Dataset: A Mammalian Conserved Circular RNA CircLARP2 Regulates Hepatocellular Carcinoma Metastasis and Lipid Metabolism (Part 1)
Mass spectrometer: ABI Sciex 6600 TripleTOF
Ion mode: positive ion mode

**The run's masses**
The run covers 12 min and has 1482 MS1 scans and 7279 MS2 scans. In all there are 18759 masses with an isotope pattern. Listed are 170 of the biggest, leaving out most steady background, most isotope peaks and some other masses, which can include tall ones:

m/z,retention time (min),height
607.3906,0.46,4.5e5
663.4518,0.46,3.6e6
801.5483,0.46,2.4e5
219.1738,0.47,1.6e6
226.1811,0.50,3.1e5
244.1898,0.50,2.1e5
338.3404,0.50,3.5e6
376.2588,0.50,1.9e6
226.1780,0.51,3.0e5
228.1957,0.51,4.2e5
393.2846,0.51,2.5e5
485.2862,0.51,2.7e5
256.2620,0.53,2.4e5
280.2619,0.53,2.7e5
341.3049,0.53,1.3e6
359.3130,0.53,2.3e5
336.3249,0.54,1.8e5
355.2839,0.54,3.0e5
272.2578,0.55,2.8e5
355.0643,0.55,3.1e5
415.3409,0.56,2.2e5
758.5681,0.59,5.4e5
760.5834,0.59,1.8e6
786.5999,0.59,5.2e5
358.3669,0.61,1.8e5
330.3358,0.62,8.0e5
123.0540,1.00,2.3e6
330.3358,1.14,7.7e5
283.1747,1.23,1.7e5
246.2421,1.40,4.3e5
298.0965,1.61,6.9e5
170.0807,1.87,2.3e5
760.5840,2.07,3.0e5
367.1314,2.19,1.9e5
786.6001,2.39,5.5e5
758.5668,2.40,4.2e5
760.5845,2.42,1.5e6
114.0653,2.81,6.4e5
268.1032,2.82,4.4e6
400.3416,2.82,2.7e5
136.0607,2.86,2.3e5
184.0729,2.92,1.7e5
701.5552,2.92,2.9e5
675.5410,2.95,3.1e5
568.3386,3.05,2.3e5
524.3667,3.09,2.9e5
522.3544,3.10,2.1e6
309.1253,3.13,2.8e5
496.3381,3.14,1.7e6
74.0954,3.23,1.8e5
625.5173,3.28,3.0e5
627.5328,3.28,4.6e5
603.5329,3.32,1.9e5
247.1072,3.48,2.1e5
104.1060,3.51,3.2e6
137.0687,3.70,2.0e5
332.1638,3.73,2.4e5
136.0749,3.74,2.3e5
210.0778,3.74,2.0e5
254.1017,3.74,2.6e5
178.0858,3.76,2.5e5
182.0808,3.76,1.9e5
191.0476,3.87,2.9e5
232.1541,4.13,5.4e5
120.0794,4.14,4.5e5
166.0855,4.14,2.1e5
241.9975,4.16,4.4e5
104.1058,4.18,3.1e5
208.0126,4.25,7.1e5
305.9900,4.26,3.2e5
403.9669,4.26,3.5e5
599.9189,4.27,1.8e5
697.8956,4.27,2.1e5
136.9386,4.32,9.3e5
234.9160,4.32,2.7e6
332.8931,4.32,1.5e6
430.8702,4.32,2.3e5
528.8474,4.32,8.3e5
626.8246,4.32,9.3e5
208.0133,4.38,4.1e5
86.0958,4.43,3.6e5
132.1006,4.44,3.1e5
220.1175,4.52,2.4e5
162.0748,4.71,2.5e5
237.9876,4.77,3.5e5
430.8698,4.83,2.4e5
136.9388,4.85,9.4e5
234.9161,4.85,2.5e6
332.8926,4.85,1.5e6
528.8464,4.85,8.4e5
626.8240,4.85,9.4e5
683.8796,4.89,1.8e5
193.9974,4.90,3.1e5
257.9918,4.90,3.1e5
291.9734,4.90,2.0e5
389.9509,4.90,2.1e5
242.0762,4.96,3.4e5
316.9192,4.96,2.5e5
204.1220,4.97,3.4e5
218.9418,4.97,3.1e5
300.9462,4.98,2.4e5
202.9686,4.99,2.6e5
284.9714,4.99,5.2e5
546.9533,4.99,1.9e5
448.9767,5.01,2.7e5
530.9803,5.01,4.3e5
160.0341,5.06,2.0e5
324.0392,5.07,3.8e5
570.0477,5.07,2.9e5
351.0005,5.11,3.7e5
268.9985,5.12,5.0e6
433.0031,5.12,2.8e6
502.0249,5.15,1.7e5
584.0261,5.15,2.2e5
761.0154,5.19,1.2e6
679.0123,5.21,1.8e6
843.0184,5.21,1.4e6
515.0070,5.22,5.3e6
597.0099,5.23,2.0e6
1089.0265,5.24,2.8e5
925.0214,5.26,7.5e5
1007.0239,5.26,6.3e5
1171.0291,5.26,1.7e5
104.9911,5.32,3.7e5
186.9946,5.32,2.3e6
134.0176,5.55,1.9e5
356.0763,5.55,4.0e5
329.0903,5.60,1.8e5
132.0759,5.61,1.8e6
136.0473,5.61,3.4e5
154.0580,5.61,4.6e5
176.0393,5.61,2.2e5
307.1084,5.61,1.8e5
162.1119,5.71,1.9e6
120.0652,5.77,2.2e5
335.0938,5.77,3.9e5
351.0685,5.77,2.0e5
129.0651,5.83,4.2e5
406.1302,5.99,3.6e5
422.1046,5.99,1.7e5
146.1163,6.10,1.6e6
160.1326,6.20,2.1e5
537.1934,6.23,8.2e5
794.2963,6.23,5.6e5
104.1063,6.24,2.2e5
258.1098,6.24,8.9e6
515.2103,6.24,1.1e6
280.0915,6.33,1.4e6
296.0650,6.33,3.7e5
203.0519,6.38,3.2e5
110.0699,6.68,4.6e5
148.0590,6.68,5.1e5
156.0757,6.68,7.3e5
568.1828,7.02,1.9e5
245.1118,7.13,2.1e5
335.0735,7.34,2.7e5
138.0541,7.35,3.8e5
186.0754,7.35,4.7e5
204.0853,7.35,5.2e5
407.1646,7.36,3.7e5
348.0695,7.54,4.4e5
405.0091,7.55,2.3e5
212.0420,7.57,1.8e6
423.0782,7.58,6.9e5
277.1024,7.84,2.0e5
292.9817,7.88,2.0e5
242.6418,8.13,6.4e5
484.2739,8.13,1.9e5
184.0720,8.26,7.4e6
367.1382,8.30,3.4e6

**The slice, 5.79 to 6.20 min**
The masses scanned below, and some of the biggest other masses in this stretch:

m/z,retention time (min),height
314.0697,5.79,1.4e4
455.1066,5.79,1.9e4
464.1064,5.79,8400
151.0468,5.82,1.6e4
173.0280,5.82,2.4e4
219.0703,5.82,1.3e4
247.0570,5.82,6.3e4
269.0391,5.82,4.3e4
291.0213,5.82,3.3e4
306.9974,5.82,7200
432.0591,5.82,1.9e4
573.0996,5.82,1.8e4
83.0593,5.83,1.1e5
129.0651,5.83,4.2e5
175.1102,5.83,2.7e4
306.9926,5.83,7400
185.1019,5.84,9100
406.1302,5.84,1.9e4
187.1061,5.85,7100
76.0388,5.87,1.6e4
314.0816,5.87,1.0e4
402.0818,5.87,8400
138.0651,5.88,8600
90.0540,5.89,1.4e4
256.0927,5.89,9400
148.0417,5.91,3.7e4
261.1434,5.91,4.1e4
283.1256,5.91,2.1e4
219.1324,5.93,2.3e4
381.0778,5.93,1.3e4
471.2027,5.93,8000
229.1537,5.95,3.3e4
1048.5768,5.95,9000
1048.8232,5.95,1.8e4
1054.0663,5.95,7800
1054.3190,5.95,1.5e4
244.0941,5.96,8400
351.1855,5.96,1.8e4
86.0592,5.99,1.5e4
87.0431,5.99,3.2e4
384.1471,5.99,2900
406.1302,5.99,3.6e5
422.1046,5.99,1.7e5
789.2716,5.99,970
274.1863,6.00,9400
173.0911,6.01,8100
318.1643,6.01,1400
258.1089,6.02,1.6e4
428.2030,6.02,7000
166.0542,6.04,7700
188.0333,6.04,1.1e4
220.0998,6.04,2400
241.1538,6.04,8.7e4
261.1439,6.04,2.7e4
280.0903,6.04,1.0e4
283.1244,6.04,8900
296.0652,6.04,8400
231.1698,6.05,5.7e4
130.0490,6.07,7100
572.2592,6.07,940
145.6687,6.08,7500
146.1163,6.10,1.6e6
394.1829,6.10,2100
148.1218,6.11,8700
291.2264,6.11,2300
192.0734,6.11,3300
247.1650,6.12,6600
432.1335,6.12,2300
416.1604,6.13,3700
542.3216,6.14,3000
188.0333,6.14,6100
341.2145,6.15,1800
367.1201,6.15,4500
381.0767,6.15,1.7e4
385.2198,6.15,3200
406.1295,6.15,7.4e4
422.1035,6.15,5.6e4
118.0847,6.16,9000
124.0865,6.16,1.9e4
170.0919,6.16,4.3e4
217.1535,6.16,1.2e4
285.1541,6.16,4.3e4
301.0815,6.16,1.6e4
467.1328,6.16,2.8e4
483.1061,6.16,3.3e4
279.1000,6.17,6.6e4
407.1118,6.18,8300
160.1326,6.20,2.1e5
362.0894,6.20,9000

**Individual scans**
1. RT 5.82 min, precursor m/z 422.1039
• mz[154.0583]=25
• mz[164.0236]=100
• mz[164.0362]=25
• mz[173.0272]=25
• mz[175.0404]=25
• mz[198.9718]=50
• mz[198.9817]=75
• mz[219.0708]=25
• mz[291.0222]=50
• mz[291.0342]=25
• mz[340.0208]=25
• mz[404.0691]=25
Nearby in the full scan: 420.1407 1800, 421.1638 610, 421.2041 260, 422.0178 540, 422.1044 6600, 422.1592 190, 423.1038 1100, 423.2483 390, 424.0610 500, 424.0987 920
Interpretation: Tentatively Glycan Lacto-N-biose, CC(=O)NC1C(O)OC(CO)C(O)C1OC1OC(CO)C(O)C(O)C1O or a related isomer (C14H25NO11, [M+K]+). Another ion of the same compound would help confirm this. (p = 0.64).
Annotated peaks:
175.0404: C10H7O3+

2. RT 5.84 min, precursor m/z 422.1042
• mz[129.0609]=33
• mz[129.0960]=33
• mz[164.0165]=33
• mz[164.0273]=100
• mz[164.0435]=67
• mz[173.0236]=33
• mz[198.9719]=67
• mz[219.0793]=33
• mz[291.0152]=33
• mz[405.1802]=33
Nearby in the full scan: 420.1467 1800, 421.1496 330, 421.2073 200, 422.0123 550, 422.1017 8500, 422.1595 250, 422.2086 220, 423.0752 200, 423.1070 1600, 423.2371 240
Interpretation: The ion is C14H25KNO11+. Another ion of the same compound would help confirm this.

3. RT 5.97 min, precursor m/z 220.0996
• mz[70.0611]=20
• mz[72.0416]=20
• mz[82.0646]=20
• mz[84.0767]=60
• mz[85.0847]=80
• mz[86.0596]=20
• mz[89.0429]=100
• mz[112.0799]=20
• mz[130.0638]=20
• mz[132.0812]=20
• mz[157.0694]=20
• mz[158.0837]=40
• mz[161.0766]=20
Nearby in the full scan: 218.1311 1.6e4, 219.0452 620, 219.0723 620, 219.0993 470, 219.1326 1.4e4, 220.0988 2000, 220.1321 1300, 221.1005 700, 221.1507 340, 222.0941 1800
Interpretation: Fragments with one fitting formula: 86.0596 C4H8NO+. The spectrum may be mixed.

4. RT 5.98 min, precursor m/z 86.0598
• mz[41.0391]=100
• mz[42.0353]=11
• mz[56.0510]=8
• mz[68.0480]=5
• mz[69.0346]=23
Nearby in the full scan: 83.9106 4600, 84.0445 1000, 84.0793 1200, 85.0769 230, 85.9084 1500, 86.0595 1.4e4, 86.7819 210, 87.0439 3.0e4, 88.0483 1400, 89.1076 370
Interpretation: The ion is C4H8NO+. (p = 1.00).
Annotated peaks:
41.0391: C3H5+ loss of CH3NO
42.0353: C2H4N+ loss of C2H4O
68.0480: C4H6N+ loss of H2O
69.0346: C4H5O+ loss of NH3

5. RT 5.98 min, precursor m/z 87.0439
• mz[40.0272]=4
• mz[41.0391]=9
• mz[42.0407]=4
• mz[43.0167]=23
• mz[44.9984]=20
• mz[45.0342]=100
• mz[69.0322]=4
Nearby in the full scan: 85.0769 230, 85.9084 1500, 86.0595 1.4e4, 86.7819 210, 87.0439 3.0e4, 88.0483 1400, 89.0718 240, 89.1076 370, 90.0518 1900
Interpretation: The ion is C4H7O2+. (p = 1.00).
Annotated peaks:
41.0391: C3H5+ loss of CH2O2
43.0167: C2H3O+ loss of C2H4O
44.9984: CHO2+ loss of C3H6
45.0342: C2H5O+ loss of C2H2O
69.0322: C4H5O+ loss of H2O

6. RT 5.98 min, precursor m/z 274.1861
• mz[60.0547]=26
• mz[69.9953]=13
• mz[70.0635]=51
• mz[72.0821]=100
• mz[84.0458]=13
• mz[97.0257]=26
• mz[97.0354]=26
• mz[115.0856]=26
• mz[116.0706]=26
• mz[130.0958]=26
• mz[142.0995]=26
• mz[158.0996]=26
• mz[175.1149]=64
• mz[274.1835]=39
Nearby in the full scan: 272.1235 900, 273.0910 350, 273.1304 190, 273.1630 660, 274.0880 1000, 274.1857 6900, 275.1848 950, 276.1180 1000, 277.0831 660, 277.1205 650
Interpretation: Tentatively Valylarginine, CC(C)C(N)C(=O)NC(CCCNC(=N)N)C(=O)O or a related isomer (C11H23N5O3, [M+H]+).

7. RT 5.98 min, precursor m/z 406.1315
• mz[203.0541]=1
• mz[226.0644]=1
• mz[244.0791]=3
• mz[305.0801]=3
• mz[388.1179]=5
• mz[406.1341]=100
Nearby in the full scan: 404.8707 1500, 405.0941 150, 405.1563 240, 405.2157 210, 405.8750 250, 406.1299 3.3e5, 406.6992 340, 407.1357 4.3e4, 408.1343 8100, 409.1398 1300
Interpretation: Appears at about the same time as scan 1, and the two masses fit one molecule, C14H25NO11, as [M+K]+ there and [M+Na]+ here. From this scan alone: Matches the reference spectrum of Gal.beta.1-4GlcNAc. Formula C14H25NO11, ion [M+Na]+, structure CC(=O)NC1C(O)OC(CO)C(OC2OC(CO)C(O)C(O)C2O)C1O. Regioisomers cannot be ruled out by MS2.
Annotated peaks:
244.0791: C8H15NNaO6+
388.1179: C14H23NNaO10+ loss of H2O
406.1341: C14H25NNaO11+ (precursor)

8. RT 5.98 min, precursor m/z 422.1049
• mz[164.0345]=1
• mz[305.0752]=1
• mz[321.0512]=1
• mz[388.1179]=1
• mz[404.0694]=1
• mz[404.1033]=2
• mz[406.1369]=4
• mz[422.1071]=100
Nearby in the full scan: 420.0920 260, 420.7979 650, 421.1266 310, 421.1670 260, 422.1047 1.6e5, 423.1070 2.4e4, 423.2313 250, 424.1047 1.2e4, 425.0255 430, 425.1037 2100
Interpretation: Comes out with scan 7, and together they fit one molecule, C14H25NO11, as [M+Na]+ there and [M+K]+ here. So this ion is probably C14H25KNO11+.

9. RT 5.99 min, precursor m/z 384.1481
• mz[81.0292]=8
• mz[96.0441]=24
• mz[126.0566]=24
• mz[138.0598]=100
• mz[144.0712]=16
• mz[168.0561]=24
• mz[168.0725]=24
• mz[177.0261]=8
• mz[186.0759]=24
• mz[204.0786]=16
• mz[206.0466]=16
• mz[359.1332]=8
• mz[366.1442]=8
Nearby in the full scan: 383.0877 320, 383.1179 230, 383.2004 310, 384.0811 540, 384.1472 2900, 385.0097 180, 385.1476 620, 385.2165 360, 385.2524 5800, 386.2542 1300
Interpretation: Elutes with scan 7, and the two masses fit one molecule, C14H25NO11, as [M+Na]+ there and [M+H]+ here. The ion is then C14H26NO11+.

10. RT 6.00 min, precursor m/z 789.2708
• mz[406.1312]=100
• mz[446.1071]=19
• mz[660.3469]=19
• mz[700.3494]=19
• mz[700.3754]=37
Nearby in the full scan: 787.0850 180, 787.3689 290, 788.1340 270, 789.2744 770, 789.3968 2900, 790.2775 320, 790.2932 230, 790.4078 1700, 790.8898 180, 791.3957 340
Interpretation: Elutes with scan 7, and the two masses fit one molecule, C14H25NO11, as [M+Na]+ there and [2M+Na]+ here. The ion is then C28H50N2NaO22+.
Annotated peaks:
446.1071: C12H25NNaO15+

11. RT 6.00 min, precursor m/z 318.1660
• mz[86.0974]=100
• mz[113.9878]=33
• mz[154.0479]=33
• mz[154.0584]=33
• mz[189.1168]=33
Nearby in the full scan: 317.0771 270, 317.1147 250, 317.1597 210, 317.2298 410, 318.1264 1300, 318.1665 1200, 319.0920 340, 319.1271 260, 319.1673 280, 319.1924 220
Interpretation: C13H24N3O6+; most likely C13H23N3O6 as [M+H]+. No structure assigned. (p = 0.91) Likely class: Carboxylic acids and derivatives. A better scan would help confirm this. The spectrum may be mixed.
Structure candidates for C13H23N3O6 [M+H]+, most likely first:
gamma-Glu-Leu-Gly, CC(C)CC(NC(=O)CCC(N)C(=O)O)C(=O)NCC(=O)O, p=13%
CCC(C)C(NC(=O)CCC(N)C(=O)O)C(=O)NCC(=O)O (in silico), p=9%
none of these, p=78%
Annotated peaks:
86.0974: C5H12N+

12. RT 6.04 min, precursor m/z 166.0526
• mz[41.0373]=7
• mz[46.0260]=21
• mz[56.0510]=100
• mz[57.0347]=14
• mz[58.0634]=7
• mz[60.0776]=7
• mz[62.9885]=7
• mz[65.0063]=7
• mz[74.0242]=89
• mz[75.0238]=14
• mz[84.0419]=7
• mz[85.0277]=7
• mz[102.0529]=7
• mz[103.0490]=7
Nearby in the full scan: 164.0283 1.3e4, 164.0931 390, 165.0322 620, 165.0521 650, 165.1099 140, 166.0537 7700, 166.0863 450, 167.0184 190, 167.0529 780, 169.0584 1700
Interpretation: C5H11NO3S, seen as [M+H]+. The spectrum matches Methionine sulfoxide, C(CC(N)C(=O)O)S(C)=O (MSI level 2).
Annotated peaks:
41.0373: C3H5+
57.0347: C3H5O+
65.0063: CH5OS+
74.0242: C2H4NO2+ loss of C3H8OS

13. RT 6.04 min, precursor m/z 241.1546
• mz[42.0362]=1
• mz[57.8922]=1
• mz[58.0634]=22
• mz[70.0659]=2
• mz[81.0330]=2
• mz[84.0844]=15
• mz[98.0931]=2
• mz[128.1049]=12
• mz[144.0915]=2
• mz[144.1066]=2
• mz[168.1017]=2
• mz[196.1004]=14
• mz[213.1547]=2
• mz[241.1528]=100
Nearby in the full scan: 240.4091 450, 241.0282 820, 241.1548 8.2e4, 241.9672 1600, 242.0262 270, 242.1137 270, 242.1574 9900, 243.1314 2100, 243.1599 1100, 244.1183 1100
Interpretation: Best ion formula, uncertain: C12H21N2O3+. This spectrum alone may not be enough to confirm it.

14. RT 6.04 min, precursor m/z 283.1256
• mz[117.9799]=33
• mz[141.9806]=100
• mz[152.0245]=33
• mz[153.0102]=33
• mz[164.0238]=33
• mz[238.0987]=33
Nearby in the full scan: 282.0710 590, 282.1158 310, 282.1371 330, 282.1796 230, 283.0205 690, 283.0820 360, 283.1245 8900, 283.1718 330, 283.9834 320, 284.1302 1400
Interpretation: The ion is C11H20N2NaO5+. Another ion of the same compound would help confirm this. Some main peaks are unassigned, so the spectrum may be mixed.

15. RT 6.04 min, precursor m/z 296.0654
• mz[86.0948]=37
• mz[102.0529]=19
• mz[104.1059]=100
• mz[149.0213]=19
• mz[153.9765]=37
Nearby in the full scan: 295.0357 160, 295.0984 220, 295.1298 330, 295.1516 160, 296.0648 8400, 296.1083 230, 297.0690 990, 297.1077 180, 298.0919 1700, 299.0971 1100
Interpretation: The ion is C8H20KNO6P+. Another ion of the same compound would help confirm this.

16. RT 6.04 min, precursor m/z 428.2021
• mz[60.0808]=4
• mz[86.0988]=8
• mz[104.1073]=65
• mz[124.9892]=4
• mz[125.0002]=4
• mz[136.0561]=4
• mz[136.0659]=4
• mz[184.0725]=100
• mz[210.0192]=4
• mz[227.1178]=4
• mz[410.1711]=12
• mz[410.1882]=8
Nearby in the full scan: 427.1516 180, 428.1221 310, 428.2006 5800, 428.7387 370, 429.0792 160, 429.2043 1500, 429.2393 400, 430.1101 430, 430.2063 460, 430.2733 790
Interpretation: A weak lead: LPC 9:1;O2, C17H34NO9P, [M+H]+. (p = 0.61).
Annotated peaks:
60.0808: C3H10N+
104.1073: C5H14NO+
125.0002: C2H6O4P+
184.0725: C5H15NO4P+

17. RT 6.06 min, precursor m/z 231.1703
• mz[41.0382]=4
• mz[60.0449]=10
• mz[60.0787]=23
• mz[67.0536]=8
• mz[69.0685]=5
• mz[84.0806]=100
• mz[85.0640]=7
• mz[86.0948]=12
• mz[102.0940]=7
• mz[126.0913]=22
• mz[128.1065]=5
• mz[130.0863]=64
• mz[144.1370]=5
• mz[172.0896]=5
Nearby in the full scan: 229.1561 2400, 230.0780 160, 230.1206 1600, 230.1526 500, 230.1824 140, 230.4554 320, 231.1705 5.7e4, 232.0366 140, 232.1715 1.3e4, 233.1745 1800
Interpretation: Likely (5-acetamido-5-carboxypentyl)-trimethylazanium, CC(=O)NC(CCCC[N+](C)(C)C)C(=O)O (C11H23N2O3, [M]+). (p = 0.74).
Structure candidates for C11H23N2O3 [M]+, most likely first:
(5-acetamido-5-carboxypentyl)-trimethylazanium, CC(=O)NC(CCCC[N+](C)(C)C)C(=O)O, p=74%
none of these, p=26%
Annotated peaks:
60.0449: C2H6NO+
67.0536: C5H7+
69.0685: C5H9+
84.0806: C5H10N+
85.0640: C5H9O+
126.0913: C7H12NO+
128.1065: C7H14NO+
130.0863: C6H12NO2+
144.1370: C8H18NO+ loss of C3H5NO2

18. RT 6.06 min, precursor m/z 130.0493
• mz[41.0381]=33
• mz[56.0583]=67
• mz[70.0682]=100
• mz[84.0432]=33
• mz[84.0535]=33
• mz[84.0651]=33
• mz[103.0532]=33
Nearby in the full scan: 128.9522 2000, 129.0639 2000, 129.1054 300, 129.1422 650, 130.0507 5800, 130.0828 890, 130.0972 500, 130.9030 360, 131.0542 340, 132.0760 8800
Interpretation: Best ion formula, uncertain: C5H8NO3+. Some main peaks are unassigned, so the spectrum may be mixed.

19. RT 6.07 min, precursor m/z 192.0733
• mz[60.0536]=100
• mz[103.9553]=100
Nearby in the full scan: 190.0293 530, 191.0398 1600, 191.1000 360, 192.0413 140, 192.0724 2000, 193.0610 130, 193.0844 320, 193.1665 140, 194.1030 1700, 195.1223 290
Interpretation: The ion is C7H11N3NaO2+. Another ion of the same compound would help confirm this. Some main peaks are unassigned, so the spectrum may be mixed.

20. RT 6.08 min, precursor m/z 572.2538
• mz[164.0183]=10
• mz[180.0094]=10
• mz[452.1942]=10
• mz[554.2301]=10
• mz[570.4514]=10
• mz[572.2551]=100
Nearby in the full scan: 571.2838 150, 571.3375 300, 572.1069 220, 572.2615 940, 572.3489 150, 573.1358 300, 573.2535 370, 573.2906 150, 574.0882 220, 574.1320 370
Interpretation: C22H39N5NaO11+; most likely C22H39N5O11 as [M+Na]+. No structure assigned. Another ion of the same compound would help confirm this. (p = 0.73)

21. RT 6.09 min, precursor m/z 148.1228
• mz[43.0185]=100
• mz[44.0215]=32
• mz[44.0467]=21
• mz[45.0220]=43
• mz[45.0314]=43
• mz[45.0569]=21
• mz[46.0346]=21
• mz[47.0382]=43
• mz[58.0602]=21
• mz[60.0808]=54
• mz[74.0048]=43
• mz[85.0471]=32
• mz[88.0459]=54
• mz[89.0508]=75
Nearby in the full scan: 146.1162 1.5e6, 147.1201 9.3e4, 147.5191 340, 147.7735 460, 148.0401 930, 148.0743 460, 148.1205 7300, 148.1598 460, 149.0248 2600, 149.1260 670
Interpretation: Unknown. The spectrum may be mixed.

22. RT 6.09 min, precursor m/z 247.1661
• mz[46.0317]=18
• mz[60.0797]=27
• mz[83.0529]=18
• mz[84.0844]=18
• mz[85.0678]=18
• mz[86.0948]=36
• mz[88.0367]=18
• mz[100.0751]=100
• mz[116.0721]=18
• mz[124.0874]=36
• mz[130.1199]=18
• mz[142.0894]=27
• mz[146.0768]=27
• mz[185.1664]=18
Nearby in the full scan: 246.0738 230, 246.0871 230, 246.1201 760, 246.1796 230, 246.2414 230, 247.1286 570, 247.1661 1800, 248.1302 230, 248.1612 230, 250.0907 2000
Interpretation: Fragments with one fitting formula: 60.0797 C3H10N+.

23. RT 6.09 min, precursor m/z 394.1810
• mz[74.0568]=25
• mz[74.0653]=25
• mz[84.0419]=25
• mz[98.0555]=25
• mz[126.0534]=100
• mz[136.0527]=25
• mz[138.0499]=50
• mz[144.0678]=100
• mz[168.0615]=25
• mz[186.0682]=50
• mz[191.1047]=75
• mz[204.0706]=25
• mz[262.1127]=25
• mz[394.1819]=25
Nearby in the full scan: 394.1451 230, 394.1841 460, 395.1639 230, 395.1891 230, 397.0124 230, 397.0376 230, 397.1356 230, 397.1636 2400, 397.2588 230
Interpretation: Best ion formula, uncertain: C15H28N3O9+. A better scan would help confirm this. (p = 0.74).
Structure candidates for C15H27N3O9 [M+H]+, most likely first:
COC(=O)CNC(=O)C(N)C(C)OC1OC(CO)C(O)C(O)C1NC(C)=O (in silico), p=4%
CCOCC(=O)NCNC(=O)COC1OC(CO)C(O)C(O)C1NC(C)=O, p=3%
CC(=O)NC1C(OC(C)C(NC(=O)C(C)N)C(=O)O)OC(CO)C(O)C1O (in silico), p=3%
none of these, p=90%
Annotated peaks:
126.0534: C6H8NO2+
168.0615: C3H10N3O5+
394.1819: C15H28N3O9+ (precursor)

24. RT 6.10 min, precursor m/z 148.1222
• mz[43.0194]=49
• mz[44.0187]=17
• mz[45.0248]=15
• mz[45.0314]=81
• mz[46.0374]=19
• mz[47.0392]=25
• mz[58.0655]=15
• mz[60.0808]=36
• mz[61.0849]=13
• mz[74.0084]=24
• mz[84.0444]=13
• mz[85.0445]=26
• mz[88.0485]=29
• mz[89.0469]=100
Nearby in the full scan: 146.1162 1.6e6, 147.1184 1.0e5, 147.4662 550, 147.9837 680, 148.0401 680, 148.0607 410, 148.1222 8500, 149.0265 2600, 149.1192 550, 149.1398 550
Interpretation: No confident match or formula.

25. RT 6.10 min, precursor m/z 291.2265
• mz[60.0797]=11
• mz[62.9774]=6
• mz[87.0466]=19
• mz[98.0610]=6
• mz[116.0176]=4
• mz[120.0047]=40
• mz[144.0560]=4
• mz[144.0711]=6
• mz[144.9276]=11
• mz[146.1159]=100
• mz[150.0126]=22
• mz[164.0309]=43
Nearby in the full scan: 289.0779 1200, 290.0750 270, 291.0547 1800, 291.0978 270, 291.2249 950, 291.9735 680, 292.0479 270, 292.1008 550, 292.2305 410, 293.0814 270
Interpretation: Possibly a dimer of the ion at 146.1159. Fragments with one fitting formula: 60.0797 C3H10N+. The spectrum may be mixed.

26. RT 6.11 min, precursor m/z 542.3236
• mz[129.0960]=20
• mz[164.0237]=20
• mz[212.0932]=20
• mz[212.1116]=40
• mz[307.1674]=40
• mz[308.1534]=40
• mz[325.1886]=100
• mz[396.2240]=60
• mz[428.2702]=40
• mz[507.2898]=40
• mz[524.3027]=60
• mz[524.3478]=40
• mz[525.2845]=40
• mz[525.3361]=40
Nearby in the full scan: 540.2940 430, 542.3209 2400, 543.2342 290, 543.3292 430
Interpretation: Mass differences fit H2O + NH3 to 507.2898.

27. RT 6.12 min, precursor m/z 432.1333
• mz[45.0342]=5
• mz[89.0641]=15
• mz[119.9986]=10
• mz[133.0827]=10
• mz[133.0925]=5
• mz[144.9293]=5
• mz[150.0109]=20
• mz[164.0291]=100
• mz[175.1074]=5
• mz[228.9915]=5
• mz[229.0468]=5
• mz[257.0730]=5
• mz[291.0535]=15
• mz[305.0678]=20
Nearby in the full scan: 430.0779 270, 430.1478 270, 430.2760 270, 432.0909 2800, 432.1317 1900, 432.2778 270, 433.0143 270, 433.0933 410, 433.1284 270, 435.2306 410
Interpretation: No annotation. The spectrum may be mixed.

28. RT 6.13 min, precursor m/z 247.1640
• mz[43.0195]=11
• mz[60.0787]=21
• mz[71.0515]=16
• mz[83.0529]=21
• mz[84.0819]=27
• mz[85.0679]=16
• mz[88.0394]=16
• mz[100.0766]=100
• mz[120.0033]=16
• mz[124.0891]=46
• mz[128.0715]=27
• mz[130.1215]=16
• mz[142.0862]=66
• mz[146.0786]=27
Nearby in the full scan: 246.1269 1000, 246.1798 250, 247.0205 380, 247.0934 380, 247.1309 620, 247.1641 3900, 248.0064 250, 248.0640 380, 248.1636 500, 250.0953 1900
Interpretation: Best ion formula, uncertain: C11H23N2O4+. Another ion of the same compound would help confirm this. (p = 0.57).
Annotated peaks:
84.0819: C5H10N+
88.0394: C3H6NO2+
100.0766: C5H10NO+
128.0715: C6H10NO2+
130.1215: C7H16NO+
142.0862: C7H12NO2+

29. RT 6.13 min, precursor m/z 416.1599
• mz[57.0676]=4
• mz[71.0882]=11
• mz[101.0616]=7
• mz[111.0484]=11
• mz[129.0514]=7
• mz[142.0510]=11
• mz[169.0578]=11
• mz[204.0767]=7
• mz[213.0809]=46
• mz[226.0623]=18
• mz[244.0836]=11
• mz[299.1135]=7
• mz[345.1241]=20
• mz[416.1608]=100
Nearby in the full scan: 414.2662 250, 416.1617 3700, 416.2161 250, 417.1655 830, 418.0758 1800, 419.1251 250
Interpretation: Mass differences fit C8H13NO5 to 213.0809.

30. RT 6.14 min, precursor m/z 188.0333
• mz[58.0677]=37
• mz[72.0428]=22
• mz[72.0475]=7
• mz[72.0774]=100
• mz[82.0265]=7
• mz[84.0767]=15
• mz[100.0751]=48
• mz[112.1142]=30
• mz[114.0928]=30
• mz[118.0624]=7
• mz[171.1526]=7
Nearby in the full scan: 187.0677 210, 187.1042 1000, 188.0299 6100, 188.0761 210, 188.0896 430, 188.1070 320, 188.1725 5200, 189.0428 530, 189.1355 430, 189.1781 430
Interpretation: Best ion formula, uncertain: C5H11NNaO3S+. This spectrum alone may not be enough to confirm it. Some main peaks are unassigned, so the spectrum may be mixed.

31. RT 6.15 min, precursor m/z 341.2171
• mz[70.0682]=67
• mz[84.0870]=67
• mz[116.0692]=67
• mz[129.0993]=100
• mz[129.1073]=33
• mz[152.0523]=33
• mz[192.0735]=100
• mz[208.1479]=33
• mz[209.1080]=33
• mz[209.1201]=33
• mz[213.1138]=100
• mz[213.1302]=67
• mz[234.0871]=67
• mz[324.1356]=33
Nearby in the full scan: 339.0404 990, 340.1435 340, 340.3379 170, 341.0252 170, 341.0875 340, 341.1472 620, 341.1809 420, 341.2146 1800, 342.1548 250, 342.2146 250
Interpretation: Best ion formula, uncertain: C16H29N4O4+. A better scan would help confirm this. Some main peaks are unassigned, so the spectrum may be mixed.

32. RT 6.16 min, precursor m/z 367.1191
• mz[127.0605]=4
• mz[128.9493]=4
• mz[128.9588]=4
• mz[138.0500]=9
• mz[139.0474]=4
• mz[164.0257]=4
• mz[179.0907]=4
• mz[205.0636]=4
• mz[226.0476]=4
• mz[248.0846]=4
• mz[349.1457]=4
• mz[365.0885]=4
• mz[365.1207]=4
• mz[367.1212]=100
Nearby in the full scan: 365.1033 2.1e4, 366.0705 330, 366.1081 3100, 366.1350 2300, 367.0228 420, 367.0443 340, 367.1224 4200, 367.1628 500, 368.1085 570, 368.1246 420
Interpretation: Best ion formula, uncertain: C14H19N6O4S+. Another ion of the same compound would help confirm this. (p = 0.59).
Annotated peaks:
127.0605: C4H7N4O+
205.0636: C7H13N2O3S+
248.0846: C12H14N3OS+
367.1212: C14H19N6O4S+ (precursor)

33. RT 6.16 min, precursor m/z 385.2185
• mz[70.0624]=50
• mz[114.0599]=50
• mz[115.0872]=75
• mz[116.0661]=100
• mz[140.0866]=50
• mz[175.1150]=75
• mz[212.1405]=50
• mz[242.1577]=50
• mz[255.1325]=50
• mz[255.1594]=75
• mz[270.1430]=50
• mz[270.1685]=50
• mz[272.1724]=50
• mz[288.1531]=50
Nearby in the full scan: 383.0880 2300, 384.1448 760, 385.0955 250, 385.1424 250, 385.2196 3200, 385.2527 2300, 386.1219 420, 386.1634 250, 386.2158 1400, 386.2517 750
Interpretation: Fragments with one fitting formula: 115.0872 C5H11N2O+. The spectrum may be mixed.

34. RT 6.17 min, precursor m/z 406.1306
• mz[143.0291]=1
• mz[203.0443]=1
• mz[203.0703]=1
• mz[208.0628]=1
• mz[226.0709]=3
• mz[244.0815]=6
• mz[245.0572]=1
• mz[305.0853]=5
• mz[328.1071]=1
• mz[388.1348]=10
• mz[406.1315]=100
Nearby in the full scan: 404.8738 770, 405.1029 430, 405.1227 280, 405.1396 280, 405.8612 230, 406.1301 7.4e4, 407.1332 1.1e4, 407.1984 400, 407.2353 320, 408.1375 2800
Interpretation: The ion is C14H25NNaO11+. A better scan would help confirm this.

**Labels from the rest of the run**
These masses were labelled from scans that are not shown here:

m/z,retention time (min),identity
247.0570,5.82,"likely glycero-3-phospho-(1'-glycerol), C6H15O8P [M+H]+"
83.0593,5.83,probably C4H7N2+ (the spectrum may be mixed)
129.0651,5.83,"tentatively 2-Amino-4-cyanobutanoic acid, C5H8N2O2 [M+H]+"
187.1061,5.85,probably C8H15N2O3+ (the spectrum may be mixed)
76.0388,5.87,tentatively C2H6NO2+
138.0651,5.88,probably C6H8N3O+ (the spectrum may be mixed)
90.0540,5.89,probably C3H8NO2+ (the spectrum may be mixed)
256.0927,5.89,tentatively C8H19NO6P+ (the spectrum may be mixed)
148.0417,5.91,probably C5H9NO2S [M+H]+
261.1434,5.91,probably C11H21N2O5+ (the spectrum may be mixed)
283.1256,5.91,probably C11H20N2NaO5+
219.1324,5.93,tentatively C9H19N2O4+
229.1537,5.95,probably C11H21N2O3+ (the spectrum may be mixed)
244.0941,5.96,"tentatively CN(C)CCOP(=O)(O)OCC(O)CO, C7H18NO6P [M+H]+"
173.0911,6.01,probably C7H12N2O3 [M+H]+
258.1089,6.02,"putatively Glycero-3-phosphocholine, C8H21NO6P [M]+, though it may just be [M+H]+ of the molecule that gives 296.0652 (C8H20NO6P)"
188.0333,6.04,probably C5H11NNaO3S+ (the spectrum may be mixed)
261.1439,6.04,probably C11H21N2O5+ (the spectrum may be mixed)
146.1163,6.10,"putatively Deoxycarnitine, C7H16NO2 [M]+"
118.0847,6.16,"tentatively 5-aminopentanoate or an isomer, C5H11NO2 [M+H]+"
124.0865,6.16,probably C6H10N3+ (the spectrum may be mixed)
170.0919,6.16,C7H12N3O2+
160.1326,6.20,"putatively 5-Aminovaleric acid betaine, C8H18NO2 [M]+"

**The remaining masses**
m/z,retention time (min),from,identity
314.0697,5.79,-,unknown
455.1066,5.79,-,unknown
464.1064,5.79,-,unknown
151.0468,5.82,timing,probably [M+Na]+ of the molecule that gives 129.0651 (tentatively 2-Amino-4-cyanobutanoic acid)
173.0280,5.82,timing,probably [M+2Na-H]+ of the molecule that gives 129.0651 (tentatively 2-Amino-4-cyanobutanoic acid)
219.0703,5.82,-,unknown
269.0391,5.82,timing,probably [M+Na]+ of the molecule that gives 247.0570 (likely glycero-3-phospho-(1'-glycerol))
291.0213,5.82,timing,probably [M+2Na-H]+ of the molecule that gives 247.0570 (likely glycero-3-phospho-(1'-glycerol))
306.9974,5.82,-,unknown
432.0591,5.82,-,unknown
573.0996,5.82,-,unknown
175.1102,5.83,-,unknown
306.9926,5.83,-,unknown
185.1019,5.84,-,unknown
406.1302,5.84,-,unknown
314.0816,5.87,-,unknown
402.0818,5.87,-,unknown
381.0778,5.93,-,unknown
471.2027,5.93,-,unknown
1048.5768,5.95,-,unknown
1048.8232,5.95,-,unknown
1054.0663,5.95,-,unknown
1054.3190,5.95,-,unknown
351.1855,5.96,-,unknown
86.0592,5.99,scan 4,C4H8NO+
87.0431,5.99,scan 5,C4H7O2+
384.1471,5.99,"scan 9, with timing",probably [M+H]+ of the molecule that gives 406.1302 (putatively Gal.beta.1-4GlcNAc or an isomer)
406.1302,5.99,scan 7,"putatively Gal.beta.1-4GlcNAc or an isomer, C14H25NO11 [M+Na]+"
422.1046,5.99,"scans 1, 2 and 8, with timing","tentatively Glycan Lacto-N-biose or an isomer, C14H25NO11 [M+K]+, though it may just be [M+K]+ of the molecule that gives 406.1302 (putatively Gal.beta.1-4GlcNAc or an isomer)"
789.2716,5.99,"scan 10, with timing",probably [2M+Na]+ of the molecule that gives 406.1302 (putatively Gal.beta.1-4GlcNAc or an isomer)
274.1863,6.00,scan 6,"tentatively Valylarginine or an isomer, C11H23N5O3 [M+H]+"
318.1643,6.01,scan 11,probably C13H23N3O6 [M+H]+ (the spectrum may be mixed)
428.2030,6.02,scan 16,"tentatively LPC 9:1;O2, C17H34NO9P [M+H]+"
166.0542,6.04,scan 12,"putatively Methionine sulfoxide, C5H11NO3S [M+H]+"
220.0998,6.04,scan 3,unknown
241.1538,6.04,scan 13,tentatively C12H21N2O3+
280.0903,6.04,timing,probably [M+Na]+ of the molecule that gives 296.0652 (C8H20NO6P)
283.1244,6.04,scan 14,probably C11H20N2NaO5+ (the spectrum may be mixed)
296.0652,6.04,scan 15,"probably C8H20KNO6P+, which with 280.0903 fits [M+K]+ of C8H20NO6P"
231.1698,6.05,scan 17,"likely (5-acetamido-5-carboxypentyl)-trimethylazanium, C11H23N2O3 [M]+"
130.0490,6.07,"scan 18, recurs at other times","tentatively C5H8NO3+ (the spectrum may be mixed) (perhaps background, or a peak's tail)"
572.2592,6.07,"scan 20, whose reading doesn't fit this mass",unknown
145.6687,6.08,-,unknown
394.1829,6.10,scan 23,tentatively C15H28N3O9+
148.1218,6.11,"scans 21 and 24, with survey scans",probably an isotope peak of 146.1163
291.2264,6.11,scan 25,unknown
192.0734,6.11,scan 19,probably C7H11N3NaO2+ (the spectrum may be mixed)
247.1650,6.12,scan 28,tentatively C11H23N2O4+
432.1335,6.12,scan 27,unknown
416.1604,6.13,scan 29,unknown
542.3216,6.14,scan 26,unknown
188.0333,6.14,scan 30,tentatively C5H11NNaO3S+ (the spectrum may be mixed)
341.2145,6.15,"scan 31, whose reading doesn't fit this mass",unknown
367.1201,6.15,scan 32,tentatively C14H19N6O4S+
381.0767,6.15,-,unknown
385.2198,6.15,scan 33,unknown
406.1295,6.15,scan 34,probably C14H25NNaO11+
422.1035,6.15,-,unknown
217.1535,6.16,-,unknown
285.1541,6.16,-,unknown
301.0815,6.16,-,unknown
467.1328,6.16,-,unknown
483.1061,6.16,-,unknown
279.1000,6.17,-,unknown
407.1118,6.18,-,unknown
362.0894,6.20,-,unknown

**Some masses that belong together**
- At 5.82 min, 3 masses probably come from one molecule, likely glycero-3-phospho-(1'-glycerol) (C6H15O8P): 247.0570 [M+H]+, 269.0391 [M+Na]+ and 291.0213 [M+2Na-H]+.
- At 5.83 min, 3 masses probably come from one molecule, tentatively 2-Amino-4-cyanobutanoic acid (C5H8N2O2): 129.0651 [M+H]+, 151.0468 [M+Na]+ and 173.0280 [M+2Na-H]+.
- At 5.99 min, 3 masses probably come from one molecule, putatively Gal.beta.1-4GlcNAc or an isomer (C14H25NO11): 406.1302 [M+Na]+, 384.1471 [M+H]+ and 789.2716 [2M+Na]+.
- At 6.04 min, 2 masses probably come from one molecule, C8H20NO6P: 296.0652 [M+K]+ and 280.0903 [M+Na]+.